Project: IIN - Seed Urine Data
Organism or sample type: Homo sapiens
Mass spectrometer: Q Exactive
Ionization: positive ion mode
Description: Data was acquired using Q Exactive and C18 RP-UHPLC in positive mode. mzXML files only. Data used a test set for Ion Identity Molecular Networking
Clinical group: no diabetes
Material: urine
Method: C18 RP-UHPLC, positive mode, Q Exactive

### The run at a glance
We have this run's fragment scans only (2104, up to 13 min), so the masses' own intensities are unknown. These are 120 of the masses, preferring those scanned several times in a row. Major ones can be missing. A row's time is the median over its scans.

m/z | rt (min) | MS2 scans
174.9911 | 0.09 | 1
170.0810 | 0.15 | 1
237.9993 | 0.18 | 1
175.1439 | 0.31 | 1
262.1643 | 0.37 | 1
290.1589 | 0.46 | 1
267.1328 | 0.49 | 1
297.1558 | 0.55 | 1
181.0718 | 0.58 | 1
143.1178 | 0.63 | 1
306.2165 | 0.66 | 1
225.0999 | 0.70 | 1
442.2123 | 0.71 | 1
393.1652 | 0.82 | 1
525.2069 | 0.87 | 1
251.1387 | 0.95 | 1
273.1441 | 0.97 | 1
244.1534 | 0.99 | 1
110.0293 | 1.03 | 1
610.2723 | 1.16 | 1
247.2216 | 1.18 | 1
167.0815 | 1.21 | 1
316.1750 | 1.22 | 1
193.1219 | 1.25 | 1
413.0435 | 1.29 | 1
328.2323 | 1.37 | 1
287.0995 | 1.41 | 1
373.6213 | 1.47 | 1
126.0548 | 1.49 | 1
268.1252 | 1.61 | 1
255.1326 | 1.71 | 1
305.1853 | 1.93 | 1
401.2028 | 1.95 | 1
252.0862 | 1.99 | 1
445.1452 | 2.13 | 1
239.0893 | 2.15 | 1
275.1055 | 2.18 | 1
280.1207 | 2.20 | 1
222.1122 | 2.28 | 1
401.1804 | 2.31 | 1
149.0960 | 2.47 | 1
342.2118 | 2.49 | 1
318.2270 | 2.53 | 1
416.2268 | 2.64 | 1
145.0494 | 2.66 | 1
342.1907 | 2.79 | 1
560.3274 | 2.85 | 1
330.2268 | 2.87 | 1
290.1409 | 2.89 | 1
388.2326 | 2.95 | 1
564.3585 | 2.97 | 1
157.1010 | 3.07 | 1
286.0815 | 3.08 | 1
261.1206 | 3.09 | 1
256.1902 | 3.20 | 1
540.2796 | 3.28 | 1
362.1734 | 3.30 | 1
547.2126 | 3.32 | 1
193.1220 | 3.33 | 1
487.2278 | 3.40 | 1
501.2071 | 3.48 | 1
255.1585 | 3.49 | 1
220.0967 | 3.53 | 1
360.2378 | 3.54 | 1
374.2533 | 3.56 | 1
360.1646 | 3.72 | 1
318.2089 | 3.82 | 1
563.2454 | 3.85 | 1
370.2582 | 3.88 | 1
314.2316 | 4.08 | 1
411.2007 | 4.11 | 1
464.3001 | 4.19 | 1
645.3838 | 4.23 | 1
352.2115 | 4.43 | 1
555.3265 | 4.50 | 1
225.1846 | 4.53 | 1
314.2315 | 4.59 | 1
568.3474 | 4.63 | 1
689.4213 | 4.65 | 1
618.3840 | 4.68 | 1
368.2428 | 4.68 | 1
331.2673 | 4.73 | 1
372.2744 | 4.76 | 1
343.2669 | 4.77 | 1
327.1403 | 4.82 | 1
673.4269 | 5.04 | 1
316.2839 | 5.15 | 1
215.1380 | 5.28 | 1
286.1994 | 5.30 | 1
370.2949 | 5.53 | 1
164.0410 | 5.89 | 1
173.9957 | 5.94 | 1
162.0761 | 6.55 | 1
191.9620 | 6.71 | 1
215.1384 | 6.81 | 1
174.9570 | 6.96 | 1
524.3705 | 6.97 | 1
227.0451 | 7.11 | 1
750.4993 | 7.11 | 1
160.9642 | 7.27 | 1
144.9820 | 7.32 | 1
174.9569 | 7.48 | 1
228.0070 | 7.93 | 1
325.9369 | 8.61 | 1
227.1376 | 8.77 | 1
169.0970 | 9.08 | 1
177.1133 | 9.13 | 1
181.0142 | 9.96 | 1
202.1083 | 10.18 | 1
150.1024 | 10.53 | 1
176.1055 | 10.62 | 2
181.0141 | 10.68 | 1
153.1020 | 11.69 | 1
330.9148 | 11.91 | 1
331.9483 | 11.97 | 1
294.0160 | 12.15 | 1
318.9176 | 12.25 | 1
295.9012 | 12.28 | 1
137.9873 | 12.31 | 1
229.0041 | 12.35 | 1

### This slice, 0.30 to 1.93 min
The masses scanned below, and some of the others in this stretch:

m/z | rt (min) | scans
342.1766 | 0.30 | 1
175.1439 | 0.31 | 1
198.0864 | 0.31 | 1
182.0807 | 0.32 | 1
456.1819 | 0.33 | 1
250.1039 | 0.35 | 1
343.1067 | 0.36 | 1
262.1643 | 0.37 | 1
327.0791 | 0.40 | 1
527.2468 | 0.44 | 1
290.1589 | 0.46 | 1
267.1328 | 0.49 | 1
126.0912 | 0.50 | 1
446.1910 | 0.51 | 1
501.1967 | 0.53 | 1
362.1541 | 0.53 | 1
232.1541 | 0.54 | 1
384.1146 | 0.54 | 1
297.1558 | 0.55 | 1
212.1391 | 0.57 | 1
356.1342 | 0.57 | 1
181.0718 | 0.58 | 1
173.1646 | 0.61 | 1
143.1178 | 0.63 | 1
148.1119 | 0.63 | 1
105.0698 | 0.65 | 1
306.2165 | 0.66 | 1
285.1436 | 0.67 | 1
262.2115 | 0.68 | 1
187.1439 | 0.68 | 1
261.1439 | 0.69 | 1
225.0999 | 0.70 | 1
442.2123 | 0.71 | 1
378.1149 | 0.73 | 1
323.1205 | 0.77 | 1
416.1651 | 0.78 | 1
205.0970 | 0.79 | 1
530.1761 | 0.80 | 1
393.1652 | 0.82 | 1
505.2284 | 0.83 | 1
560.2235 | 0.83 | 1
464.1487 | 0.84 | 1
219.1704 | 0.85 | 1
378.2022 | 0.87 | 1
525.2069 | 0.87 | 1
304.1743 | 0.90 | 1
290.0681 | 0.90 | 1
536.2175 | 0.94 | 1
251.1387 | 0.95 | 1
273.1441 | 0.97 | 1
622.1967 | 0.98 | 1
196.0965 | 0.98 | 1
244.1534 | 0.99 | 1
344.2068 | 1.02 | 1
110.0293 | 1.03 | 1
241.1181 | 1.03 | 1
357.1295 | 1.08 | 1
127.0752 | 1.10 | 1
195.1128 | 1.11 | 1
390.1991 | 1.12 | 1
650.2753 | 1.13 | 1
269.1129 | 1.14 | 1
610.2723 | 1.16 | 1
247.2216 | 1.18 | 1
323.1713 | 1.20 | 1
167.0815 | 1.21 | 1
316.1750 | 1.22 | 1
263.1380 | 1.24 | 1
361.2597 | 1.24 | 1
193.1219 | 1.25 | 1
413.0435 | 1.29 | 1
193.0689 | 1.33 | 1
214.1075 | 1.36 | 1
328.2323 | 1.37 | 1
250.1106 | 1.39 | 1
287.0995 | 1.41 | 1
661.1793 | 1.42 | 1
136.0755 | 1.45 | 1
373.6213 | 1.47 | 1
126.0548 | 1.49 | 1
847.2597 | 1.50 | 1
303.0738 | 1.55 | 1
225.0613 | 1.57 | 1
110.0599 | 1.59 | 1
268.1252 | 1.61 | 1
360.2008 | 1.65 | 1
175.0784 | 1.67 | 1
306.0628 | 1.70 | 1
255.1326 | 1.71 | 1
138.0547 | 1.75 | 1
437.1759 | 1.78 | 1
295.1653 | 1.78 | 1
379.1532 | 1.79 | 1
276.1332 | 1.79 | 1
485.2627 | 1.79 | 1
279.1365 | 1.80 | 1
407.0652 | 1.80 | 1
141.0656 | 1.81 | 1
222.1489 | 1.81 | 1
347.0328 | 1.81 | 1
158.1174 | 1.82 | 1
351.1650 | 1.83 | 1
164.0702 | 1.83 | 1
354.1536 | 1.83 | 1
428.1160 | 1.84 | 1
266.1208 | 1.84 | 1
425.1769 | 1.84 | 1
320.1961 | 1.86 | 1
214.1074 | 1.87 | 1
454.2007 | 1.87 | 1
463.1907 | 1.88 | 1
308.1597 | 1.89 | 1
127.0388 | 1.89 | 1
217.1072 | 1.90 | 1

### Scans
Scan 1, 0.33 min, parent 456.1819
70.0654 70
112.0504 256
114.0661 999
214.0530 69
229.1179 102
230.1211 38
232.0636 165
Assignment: Ranked ion formulas (unconfirmed): C16H30N3O12+, score 0.69. Under C16H30N3O12+: fragment formulas: 229.1179 C10H17N2O4+, 114.0661 C4H8N3O+, 112.0504 C4H6N3O+, 70.0654 C4H8N+.

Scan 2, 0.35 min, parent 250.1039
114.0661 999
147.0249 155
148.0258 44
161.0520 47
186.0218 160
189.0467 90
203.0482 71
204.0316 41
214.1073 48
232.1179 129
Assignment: Best ion formula, uncertain: C11H17NNaO4+. This ion alone may not settle the call.

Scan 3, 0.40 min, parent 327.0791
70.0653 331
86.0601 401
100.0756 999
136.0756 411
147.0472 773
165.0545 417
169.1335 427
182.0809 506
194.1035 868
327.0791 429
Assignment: By mass alone: 136.0756 C8H10NO+, 100.0756 C5H10NO+, 86.0601 C4H8NO+, 70.0653 C4H8N+. Often a marker: 136.0756 (tyrosine immonium), 70.0653 (proline immonium); isomers are possible.

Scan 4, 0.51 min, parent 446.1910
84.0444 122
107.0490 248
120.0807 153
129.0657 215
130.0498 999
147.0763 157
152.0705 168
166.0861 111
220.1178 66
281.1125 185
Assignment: Best ion formula, uncertain: C22H28N3O7+.
Peaks:
  84.0444 C4H6NO+
  107.0490 C7H7O+
  120.0807 C8H10N+
  129.0657 C5H9N2O2+
  130.0498 C5H8NO3+
  147.0763 C5H11N2O3+
  152.0705 C8H10NO2+
  166.0861 C9H12NO2+
  220.1178 C9H18NO5+
  281.1125 C13H17N2O5+

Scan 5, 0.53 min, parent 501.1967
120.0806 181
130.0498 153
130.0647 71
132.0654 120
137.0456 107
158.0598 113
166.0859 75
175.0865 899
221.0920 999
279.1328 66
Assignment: Best ion formula, uncertain: C24H29N4O8+.
Peaks:
  120.0806 C8H10N+
  130.0498 C5H8NO3+
  130.0647 C9H8N+
  132.0654 C5H10NO3+
  137.0456 C5H5N4O+
  158.0598 C10H8NO+
  166.0859 C9H12NO2+
  175.0865 C10H11N2O+
  221.0920 C11H13N2O3+
  279.1328 C14H19N2O4+

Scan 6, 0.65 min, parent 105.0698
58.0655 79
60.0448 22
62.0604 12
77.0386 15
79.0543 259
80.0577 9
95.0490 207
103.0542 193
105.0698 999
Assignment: Best ion formula, uncertain: C8H9+. The call may need more than this one scan.

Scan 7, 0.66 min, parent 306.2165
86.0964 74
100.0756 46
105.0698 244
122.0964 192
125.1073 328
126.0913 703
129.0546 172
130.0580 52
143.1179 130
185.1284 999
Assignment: By mass alone: 143.1179 C7H15N2O+, 126.0913 C7H12NO+, 125.1073 C7H13N2+, 122.0964 C8H12N+, 105.0698 C8H9+, 86.0964 C5H12N+. Ranked ion formulas (unconfirmed): C17H28N3O2+, score 0.22.

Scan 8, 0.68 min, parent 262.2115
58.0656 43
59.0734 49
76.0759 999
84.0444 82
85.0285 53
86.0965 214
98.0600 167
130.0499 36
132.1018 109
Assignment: By mass alone: 132.1018 C6H14NO2+, 86.0965 C5H12N+, 76.0759 C3H10NO+. Often a marker: 86.0965 (leucine or isoleucine immonium); isomers are possible. Ranked ion formulas (unconfirmed): C12H28N3O3+, score 0.13.

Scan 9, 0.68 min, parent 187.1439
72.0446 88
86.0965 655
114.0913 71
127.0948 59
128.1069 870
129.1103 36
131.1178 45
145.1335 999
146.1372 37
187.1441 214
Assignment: [M+H]+ of N-(5-acetamidopentyl)acetamide (C9H18N2O2); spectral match. CC(=O)NCCCCCNC(C)=O. Class: Carboxylic acids and derivatives.
Peaks:
  72.0446 C3H6NO+
  86.0965 C5H12N+
  114.0913 C6H12NO+ (*CCCCNC(C)=O)
  128.1069 C7H14NO+ (*CCCCCNC(C)=O)
  131.1178 C6H15N2O+ (loss of C3H4O)
  145.1335 C7H17N2O+ (loss of C2H2O)
  187.1441 precursor

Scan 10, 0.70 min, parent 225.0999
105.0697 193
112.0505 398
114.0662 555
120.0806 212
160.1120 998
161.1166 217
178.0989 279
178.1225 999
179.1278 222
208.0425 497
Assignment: Comes out with scan 9, and together they fit one molecule, C9H18N2O2, as [M+H]+ there and [M+K]+ here. From this scan alone: By mass alone: 160.1120 C11H14N+, 120.0806 C8H10N+, 114.0662 C4H8N3O+, 112.0505 C4H6N3O+, 105.0697 C8H9+. Often a marker: 120.0806 (phenylalanine immonium); isomers are possible.

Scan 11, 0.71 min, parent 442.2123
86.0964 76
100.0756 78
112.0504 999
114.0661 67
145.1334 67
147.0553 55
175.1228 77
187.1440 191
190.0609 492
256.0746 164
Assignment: Ranked ion formulas (unconfirmed): C27H28N3O3+, score 0.54. If right, neutral C27H27N3O3, [M+H]+. Under C27H28N3O3+: assigned product ions: 256.0746 C18H10NO+, 190.0609 C9H8N3O2+, 187.1440 C9H19N2O2+, 175.1228 C11H15N2+, 147.0553 C8H7N2O+, 145.1334 C7H17N2O+, 114.0661 C4H8N3O+, 112.0504 C4H6N3O+, 100.0756 C5H10NO+, 86.0964 C5H12N+.

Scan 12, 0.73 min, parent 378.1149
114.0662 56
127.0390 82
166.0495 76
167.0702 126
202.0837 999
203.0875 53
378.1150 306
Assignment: Best ion formula, uncertain: C16H21NNaO8+. This ion alone may not settle the call.
Peaks:
  127.0390 C6H7O3+
  166.0495 C8H8NO3+
  167.0702 C9H11O3+
  202.0837 C10H13NNaO2+
  378.1150 precursor

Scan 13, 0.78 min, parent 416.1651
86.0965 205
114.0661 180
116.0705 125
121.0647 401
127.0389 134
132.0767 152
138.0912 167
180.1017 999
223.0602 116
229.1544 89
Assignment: By mass alone: 138.0912 C8H12NO+, 127.0389 C6H7O3+, 121.0647 C8H9O+, 116.0705 C5H10NO2+, 114.0661 C4H8N3O+, 86.0965 C5H12N+. Often a marker: 86.0965 (leucine or isoleucine immonium); isomers are possible. Ranked ion formulas (unconfirmed): C17H26N3O9+, score 0.16.

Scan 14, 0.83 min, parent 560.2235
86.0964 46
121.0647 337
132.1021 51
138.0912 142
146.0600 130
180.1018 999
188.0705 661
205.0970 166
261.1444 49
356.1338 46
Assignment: By mass alone: 138.0912 C8H12NO+, 132.1021 C6H14NO2+, 121.0647 C8H9O+. Ranked ion formulas (unconfirmed): C27H34N3O10+, score 0.28.

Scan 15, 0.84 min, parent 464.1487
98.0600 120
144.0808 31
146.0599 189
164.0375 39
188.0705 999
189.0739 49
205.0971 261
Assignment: Ranked ion formulas (unconfirmed): C21H26N3O7S+, score 0.53. If right, neutral C21H25N3O7S, [M+H]+. Under C21H26N3O7S+: assigned product ions: 205.0971 C11H13N2O2+, 188.0705 C11H10NO2+, 146.0599 C9H8NO+, 98.0600 C5H8NO+.

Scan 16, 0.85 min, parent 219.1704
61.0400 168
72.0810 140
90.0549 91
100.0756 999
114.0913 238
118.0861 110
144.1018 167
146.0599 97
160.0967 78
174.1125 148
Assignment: Best ion formula, uncertain: C10H23N2O3+.
Peaks:
  72.0810 C4H10N+
  90.0549 C3H8NO2+
  100.0756 C5H10NO+
  114.0913 C6H12NO+
  118.0861 C5H12NO2+
  144.1018 C7H14NO2+ (loss of C3H9NO)
  160.0967 C7H14NO3+ (loss of C3H9N)
  174.1125 C8H16NO3+ (loss of C2H7N)

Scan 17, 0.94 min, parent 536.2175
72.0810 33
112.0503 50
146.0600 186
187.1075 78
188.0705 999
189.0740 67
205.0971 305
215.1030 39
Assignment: By mass alone: 112.0503 C4H6N3O+. Ranked ion formulas (unconfirmed): C32H30N3O5+, score 0.35.

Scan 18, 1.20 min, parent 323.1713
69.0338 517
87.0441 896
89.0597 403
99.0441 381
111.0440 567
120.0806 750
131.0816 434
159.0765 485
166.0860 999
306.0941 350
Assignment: By mass alone: 159.0765 C6H11N2O3+, 131.0816 C5H11N2O2+, 120.0806 C8H10N+, 111.0440 C6H7O2+, 99.0441 C5H7O2+, 89.0597 C4H9O2+, 87.0441 C4H7O2+, 69.0338 C4H5O+. Often a marker: 120.0806 (phenylalanine immonium), 89.0597 (polyethylene glycol unit); isomers are possible. Ranked ion formulas (unconfirmed): C15H23N4O4+, score 0.19.

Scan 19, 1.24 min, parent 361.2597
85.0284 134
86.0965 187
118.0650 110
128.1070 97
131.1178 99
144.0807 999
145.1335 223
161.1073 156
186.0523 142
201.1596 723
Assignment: By mass alone: 161.1073 C10H13N2+, 145.1335 C7H17N2O+, 144.0807 C10H10N+, 131.1178 C6H15N2O+, 128.1070 C7H14NO+, 118.0650 C8H8N+, 86.0965 C5H12N+, 85.0284 C4H5O2+. Often a marker: 86.0965 (leucine or isoleucine immonium); isomers are possible. Ranked ion formulas (unconfirmed): C20H33N4O2+, score 0.26.

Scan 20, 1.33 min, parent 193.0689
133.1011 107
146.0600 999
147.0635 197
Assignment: Ion C10H10NO3+, likely [M+H]+ of C10H9NO3; structure open. What was isolated is the M+1 isotope of that ion.

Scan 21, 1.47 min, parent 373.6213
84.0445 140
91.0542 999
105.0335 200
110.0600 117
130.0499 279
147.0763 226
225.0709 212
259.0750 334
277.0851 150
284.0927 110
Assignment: By mass alone: 147.0763 C5H11N2O3+, 130.0499 C5H8NO3+, 110.0600 C6H8NO+, 91.0542 C7H7+, 84.0445 C4H6NO+. Often a marker: 91.0542 (benzyl or tropylium); isomers are possible.

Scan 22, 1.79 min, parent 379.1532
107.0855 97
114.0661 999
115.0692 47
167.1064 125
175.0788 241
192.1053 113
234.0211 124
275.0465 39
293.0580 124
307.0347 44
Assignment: By mass alone: 114.0661 C4H8N3O+, 107.0855 C8H11+.

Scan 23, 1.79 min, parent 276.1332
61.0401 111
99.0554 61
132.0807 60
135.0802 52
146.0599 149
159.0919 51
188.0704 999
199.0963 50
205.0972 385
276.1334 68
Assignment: [M+H]+ of C14H17N3O3; probably Alanyl-tryptophan, CC(N)C(=O)NC(Cc1c[nH]c2ccccc12)C(=O)O or a near isomer. Class: Carboxylic acids and derivatives.
Peaks:
  99.0554 C4H7N2O+
  132.0807 C9H10N+
  135.0802 C9H11O+
  146.0599 C9H8NO+
  159.0919 C10H11N2+
  188.0704 C11H10NO2+ (loss of C3H8N2O)
  205.0972 C11H13N2O2+ (loss of C3H5NO)
  276.1334 precursor

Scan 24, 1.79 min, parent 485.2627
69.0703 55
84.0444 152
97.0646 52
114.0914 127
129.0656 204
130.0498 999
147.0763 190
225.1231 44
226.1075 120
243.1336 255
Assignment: Best ion formula, uncertain: C22H37N4O8+. Class: Carboxylic acids and derivatives.
Peaks:
  69.0703 C5H9+
  84.0444 C4H6NO+
  97.0646 C6H9O+
  114.0914 C6H12NO+
  129.0656 C5H9N2O2+
  130.0498 C5H8NO3+
  147.0763 C5H11N2O3+
  225.1231 C11H17N2O3+
  226.1075 C11H16NO4+
  243.1336 C11H19N2O4+

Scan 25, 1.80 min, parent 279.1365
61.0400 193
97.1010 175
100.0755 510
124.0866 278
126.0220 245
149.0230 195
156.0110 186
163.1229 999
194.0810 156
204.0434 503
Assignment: By mass alone: 163.1229 C10H15N2+, 124.0866 C6H10N3+, 100.0755 C5H10NO+, 97.1010 C7H13+.

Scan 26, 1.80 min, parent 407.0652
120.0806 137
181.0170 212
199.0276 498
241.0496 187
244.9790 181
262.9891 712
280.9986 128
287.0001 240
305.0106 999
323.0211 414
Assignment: By mass alone: 120.0806 C8H10N+.

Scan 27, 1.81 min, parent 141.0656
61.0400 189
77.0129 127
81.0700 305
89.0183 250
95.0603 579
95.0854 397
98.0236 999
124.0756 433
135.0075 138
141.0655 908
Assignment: Ion C6H9N2O2+, likely [M+H]+ of C6H8N2O2; structure open.
Peaks:
  77.0129 C4HN2+
  95.0603 C5H7N2+ (loss of CH2O2)
  98.0236 C4H4NO2+ (loss of C2H5N)
  141.0655 precursor

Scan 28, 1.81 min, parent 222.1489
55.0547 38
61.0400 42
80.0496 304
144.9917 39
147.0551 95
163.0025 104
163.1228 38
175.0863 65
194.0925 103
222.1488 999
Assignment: [M]+ of C13H20NO2, probably 8-pyridin-1-ium-1-yloctanoic acid, O=C(O)CCCCCCC[n+]1ccccc1.

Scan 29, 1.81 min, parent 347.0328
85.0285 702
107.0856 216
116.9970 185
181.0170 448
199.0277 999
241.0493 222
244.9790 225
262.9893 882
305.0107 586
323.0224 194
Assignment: By mass alone: 107.0856 C8H11+, 85.0285 C4H5O2+.

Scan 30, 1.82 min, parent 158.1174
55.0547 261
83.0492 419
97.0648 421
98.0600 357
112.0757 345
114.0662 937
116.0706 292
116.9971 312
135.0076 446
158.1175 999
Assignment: Ion formula C8H16NO2+; adduct and structure open.
Peaks:
  55.0547 C4H7+
  83.0492 C5H7O+ (loss of C3H9NO)
  97.0648 C6H9O+ (loss of C2H7NO)
  98.0600 C5H8NO+ (loss of C3H8O)
  112.0757 C6H10NO+ (loss of C2H6O)
  158.1175 precursor

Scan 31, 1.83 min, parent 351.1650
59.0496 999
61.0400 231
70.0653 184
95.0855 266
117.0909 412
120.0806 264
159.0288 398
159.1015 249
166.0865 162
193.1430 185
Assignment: By mass alone: 166.0865 C9H12NO2+, 159.1015 C8H15O3+, 159.0288 C6H7O5+, 120.0806 C8H10N+, 117.0909 C6H13O2+, 95.0855 C7H11+, 70.0653 C4H8N+, 59.0496 C3H7O+. Often a marker: 120.0806 (phenylalanine immonium), 70.0653 (proline immonium); isomers are possible.

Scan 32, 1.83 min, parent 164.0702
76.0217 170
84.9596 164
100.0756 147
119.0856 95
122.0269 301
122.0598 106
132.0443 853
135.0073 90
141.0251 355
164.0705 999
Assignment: Best ion formula, uncertain: C9H10NO2+.

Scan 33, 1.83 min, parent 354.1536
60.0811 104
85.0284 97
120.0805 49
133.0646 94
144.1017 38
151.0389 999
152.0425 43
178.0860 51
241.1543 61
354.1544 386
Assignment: Ion C17H24NO7+, likely [M+H]+ of C17H23NO7; structure open.
Chance of each structure for C17H23NO7 [M+H]+:
  COc1cc(C(=O)CC(=O)OC(CC(=O)[O-])C[N+](C)(C)C)ccc1O (in silico) 19%
  none of these 81%
Peaks:
  60.0811 C3H10N+
  85.0284 C4H5O2+
  120.0805 C8H10N+
  133.0646 C9H9O+
  151.0389 C8H7O3+
  178.0860 C10H12NO2+
  354.1544 precursor

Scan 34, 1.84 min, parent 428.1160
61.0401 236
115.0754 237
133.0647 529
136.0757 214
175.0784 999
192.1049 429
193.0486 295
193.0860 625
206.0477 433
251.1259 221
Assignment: Best ion formula, uncertain: C16H23NNaO11+. This ion alone may not settle the call.

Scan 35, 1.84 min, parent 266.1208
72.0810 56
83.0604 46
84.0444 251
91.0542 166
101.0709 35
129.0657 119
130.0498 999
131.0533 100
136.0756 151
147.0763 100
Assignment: [M+H]+ of C13H16N2O4, probably Phenylacetylglutamine, NC(=O)CCC(NC(=O)Cc1ccccc1)C(=O)O. What was isolated is the M+1 isotope of that ion.

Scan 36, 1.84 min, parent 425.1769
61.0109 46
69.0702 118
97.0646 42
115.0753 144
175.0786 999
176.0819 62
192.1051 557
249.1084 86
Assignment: Best ion formula, uncertain: C19H30NaO9+. This ion alone may not settle the call. Some main peaks are unassigned, so the spectrum may be mixed.

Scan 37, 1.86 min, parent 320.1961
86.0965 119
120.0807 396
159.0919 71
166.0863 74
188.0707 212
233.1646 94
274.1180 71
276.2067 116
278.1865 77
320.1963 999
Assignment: Losses from the precursor: C2H2O to 278.1865, CO2 to 276.2067. Ranked ion formulas (unconfirmed): C17H26N3O3+, score 0.67. If right, neutral C17H25N3O3, [M+H]+. Under C17H26N3O3+: fragment formulas: 278.1865 C15H24N3O2+, 276.2067 C16H26N3O+, 233.1646 C14H21N2O+, 188.0707 C11H10NO2+, 166.0863 C9H12NO2+, 159.0919 C10H11N2+, 120.0807 C8H10N+, 86.0965 C5H12N+.

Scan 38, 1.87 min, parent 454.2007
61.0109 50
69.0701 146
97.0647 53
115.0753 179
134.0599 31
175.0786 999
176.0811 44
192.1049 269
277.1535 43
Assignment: By mass alone: 115.0753 C6H11O2+, 97.0647 C6H9O+, 69.0701 C5H9+. Ranked ion formulas (unconfirmed): C21H32N3O6S+, score 0.29.

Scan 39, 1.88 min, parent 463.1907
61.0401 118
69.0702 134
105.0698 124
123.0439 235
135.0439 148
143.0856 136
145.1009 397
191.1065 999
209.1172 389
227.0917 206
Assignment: Ranked ion formulas (unconfirmed): C19H31N2O11+, score 0.55. If right, neutral C19H30N2O11, [M+H]+. Under C19H31N2O11+: assigned product ions: 227.0917 C11H15O5+, 209.1172 C12H17O3+, 191.1065 C12H15O2+, 145.1009 C11H13+, 143.0856 C11H11+, 135.0439 C8H7O2+, 123.0439 C7H7O2+, 105.0698 C8H9+, 69.0702 C5H9+.

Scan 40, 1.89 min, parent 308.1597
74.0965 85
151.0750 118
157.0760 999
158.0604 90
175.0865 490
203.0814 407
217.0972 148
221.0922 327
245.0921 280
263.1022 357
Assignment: Losses from the precursor: C2H7N to 263.1022, C3H9NO2 to 217.0972. Ranked ion formulas (unconfirmed): C15H22N3O4+, score 0.55. If right, neutral C15H21N3O4, [M+H]+. Under C15H22N3O4+: peaks explained: 263.1022 C13H15N2O4+, 245.0921 C13H13N2O3+, 221.0922 C11H13N2O3+, 217.0972 C12H13N2O2+, 203.0814 C11H11N2O2+, 175.0865 C10H11N2O+, 158.0604 C10H8NO+, 157.0760 C10H9N2+, 151.0750 C9H11O2+, 74.0965 C4H12N+.

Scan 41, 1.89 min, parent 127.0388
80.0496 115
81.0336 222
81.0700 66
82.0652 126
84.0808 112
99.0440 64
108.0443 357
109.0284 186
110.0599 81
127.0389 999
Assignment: Losses from the precursor: H2O to 109.0284, CO to 99.0440, CH2O2 to 81.0336. By mass alone: 109.0284 C6H5O2+, 99.0440 C5H7O2+, 81.0336 C5H5O+.

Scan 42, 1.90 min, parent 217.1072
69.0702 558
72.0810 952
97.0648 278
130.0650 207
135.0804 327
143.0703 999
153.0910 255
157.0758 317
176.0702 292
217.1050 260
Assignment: Losses from the precursor: CH2O2 + H2O to 153.0910. By mass alone: 157.0758 C10H9N2+, 143.0703 C7H11O3+, 130.0650 C9H8N+, 97.0648 C6H9O+, 72.0810 C4H10N+, 69.0702 C5H9+. Often a marker: 130.0650 (indole methylene); isomers are possible.

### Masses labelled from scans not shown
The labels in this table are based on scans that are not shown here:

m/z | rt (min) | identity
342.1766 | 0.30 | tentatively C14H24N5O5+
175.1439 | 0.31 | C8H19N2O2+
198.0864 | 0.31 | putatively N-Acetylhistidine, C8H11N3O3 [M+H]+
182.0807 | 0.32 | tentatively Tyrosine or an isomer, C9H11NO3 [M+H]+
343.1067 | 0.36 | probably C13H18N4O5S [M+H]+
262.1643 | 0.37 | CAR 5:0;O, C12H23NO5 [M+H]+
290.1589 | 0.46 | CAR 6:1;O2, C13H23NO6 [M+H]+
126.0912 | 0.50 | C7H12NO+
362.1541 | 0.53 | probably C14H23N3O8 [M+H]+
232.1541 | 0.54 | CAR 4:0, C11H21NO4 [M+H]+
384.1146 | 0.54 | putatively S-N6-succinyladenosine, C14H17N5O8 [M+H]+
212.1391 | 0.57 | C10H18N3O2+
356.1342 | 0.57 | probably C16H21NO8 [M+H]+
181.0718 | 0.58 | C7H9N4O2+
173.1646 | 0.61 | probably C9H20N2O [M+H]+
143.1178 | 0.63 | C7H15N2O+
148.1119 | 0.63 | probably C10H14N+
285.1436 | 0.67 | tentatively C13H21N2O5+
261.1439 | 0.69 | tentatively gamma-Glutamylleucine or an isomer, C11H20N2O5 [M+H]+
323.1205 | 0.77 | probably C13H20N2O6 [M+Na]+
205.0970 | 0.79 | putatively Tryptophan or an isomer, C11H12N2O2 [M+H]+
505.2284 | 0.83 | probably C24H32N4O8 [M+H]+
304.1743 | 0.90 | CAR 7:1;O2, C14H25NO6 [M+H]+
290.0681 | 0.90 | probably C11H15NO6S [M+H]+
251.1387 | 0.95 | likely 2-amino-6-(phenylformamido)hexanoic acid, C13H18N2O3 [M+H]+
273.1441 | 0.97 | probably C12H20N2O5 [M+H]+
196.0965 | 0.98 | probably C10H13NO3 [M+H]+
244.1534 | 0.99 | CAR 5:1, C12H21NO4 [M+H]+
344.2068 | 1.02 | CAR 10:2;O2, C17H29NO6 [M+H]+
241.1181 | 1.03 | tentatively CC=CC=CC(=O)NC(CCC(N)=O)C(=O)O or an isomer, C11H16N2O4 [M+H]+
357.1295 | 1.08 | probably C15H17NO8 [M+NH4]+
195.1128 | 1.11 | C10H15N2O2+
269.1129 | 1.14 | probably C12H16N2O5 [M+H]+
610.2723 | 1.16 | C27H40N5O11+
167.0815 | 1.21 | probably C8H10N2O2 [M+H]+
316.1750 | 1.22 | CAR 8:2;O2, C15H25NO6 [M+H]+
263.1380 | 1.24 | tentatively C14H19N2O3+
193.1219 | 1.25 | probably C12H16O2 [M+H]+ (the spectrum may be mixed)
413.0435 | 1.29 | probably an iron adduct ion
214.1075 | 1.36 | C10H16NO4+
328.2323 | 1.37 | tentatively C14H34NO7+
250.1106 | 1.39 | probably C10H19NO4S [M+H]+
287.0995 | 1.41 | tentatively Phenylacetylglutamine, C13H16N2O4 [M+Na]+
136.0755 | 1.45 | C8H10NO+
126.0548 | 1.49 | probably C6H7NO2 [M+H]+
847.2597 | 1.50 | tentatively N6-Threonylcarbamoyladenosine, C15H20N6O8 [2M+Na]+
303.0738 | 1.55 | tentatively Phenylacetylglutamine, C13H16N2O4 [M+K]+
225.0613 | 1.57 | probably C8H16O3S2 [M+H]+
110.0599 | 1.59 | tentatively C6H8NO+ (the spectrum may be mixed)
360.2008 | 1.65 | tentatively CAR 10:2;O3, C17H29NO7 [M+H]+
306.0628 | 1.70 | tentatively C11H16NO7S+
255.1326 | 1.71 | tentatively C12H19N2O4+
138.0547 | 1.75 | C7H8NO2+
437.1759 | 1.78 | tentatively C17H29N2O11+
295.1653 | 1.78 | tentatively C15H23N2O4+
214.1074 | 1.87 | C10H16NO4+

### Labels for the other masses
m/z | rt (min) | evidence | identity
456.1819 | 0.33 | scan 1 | not assigned
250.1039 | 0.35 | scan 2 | tentatively C11H17NNaO4+
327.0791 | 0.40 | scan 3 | not assigned
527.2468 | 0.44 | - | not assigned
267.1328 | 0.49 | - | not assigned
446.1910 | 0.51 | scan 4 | tentatively C22H28N3O7+
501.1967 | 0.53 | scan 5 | tentatively C24H29N4O8+
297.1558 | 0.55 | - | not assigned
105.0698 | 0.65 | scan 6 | tentatively C8H9+
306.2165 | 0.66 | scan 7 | not assigned
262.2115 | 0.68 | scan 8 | not assigned
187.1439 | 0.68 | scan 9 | putatively N-(5-acetamidopentyl)acetamide, C9H18N2O2 [M+H]+
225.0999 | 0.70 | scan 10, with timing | probably [M+K]+ of the molecule that gives 187.1439 (putatively N-(5-acetamidopentyl)acetamide)
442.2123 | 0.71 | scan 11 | not assigned
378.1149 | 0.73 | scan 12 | tentatively C16H21NNaO8+
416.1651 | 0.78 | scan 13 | not assigned
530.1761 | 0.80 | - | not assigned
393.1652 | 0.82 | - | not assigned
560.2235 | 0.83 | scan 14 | not assigned
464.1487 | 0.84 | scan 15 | not assigned
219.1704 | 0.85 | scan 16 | tentatively C10H23N2O3+
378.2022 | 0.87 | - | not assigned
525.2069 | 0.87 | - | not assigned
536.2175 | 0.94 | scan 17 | not assigned
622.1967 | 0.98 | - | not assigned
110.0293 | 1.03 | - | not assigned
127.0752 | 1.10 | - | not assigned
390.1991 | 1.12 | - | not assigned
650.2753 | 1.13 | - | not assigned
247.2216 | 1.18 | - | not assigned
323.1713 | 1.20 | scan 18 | not assigned
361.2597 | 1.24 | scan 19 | not assigned
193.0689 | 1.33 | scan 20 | perhaps an isotope peak of C10H10NO3+
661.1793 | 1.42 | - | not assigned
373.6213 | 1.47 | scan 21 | not assigned
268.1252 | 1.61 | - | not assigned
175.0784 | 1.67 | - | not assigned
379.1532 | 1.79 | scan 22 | not assigned
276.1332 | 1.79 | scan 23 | likely Alanyl-tryptophan or an isomer, C14H17N3O3 [M+H]+
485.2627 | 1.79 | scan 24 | tentatively C22H37N4O8+
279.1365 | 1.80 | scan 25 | not assigned
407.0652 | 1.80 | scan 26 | not assigned
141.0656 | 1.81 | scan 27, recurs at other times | probably C6H8N2O2 [M+H]+ (perhaps background, or a peak's tail)
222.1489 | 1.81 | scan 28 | likely 8-pyridin-1-ium-1-yloctanoic acid, C13H20NO2 [M]+
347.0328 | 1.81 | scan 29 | not assigned
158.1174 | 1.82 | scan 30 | C8H16NO2+
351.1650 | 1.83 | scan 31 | not assigned
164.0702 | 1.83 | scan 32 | tentatively C9H10NO2+
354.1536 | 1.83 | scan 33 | probably C17H23NO7 [M+H]+
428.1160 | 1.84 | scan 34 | tentatively C16H23NNaO11+
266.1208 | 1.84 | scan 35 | perhaps an isotope peak of C13H17N2O4+
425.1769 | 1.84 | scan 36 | tentatively C19H30NaO9+ (the spectrum may be mixed)
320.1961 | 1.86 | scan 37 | not assigned
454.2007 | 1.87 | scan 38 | not assigned
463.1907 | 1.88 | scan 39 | not assigned
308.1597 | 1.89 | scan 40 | not assigned
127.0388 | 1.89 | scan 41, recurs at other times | not assigned (perhaps background, or a peak's tail)
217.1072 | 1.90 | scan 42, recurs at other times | not assigned (perhaps background, or a peak's tail)

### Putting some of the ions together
- At 0.68 min, 2 masses probably come from one molecule, putatively N-(5-acetamidopentyl)acetamide (C9H18N2O2): 187.1439 [M+H]+ and 225.0999 [M+K]+.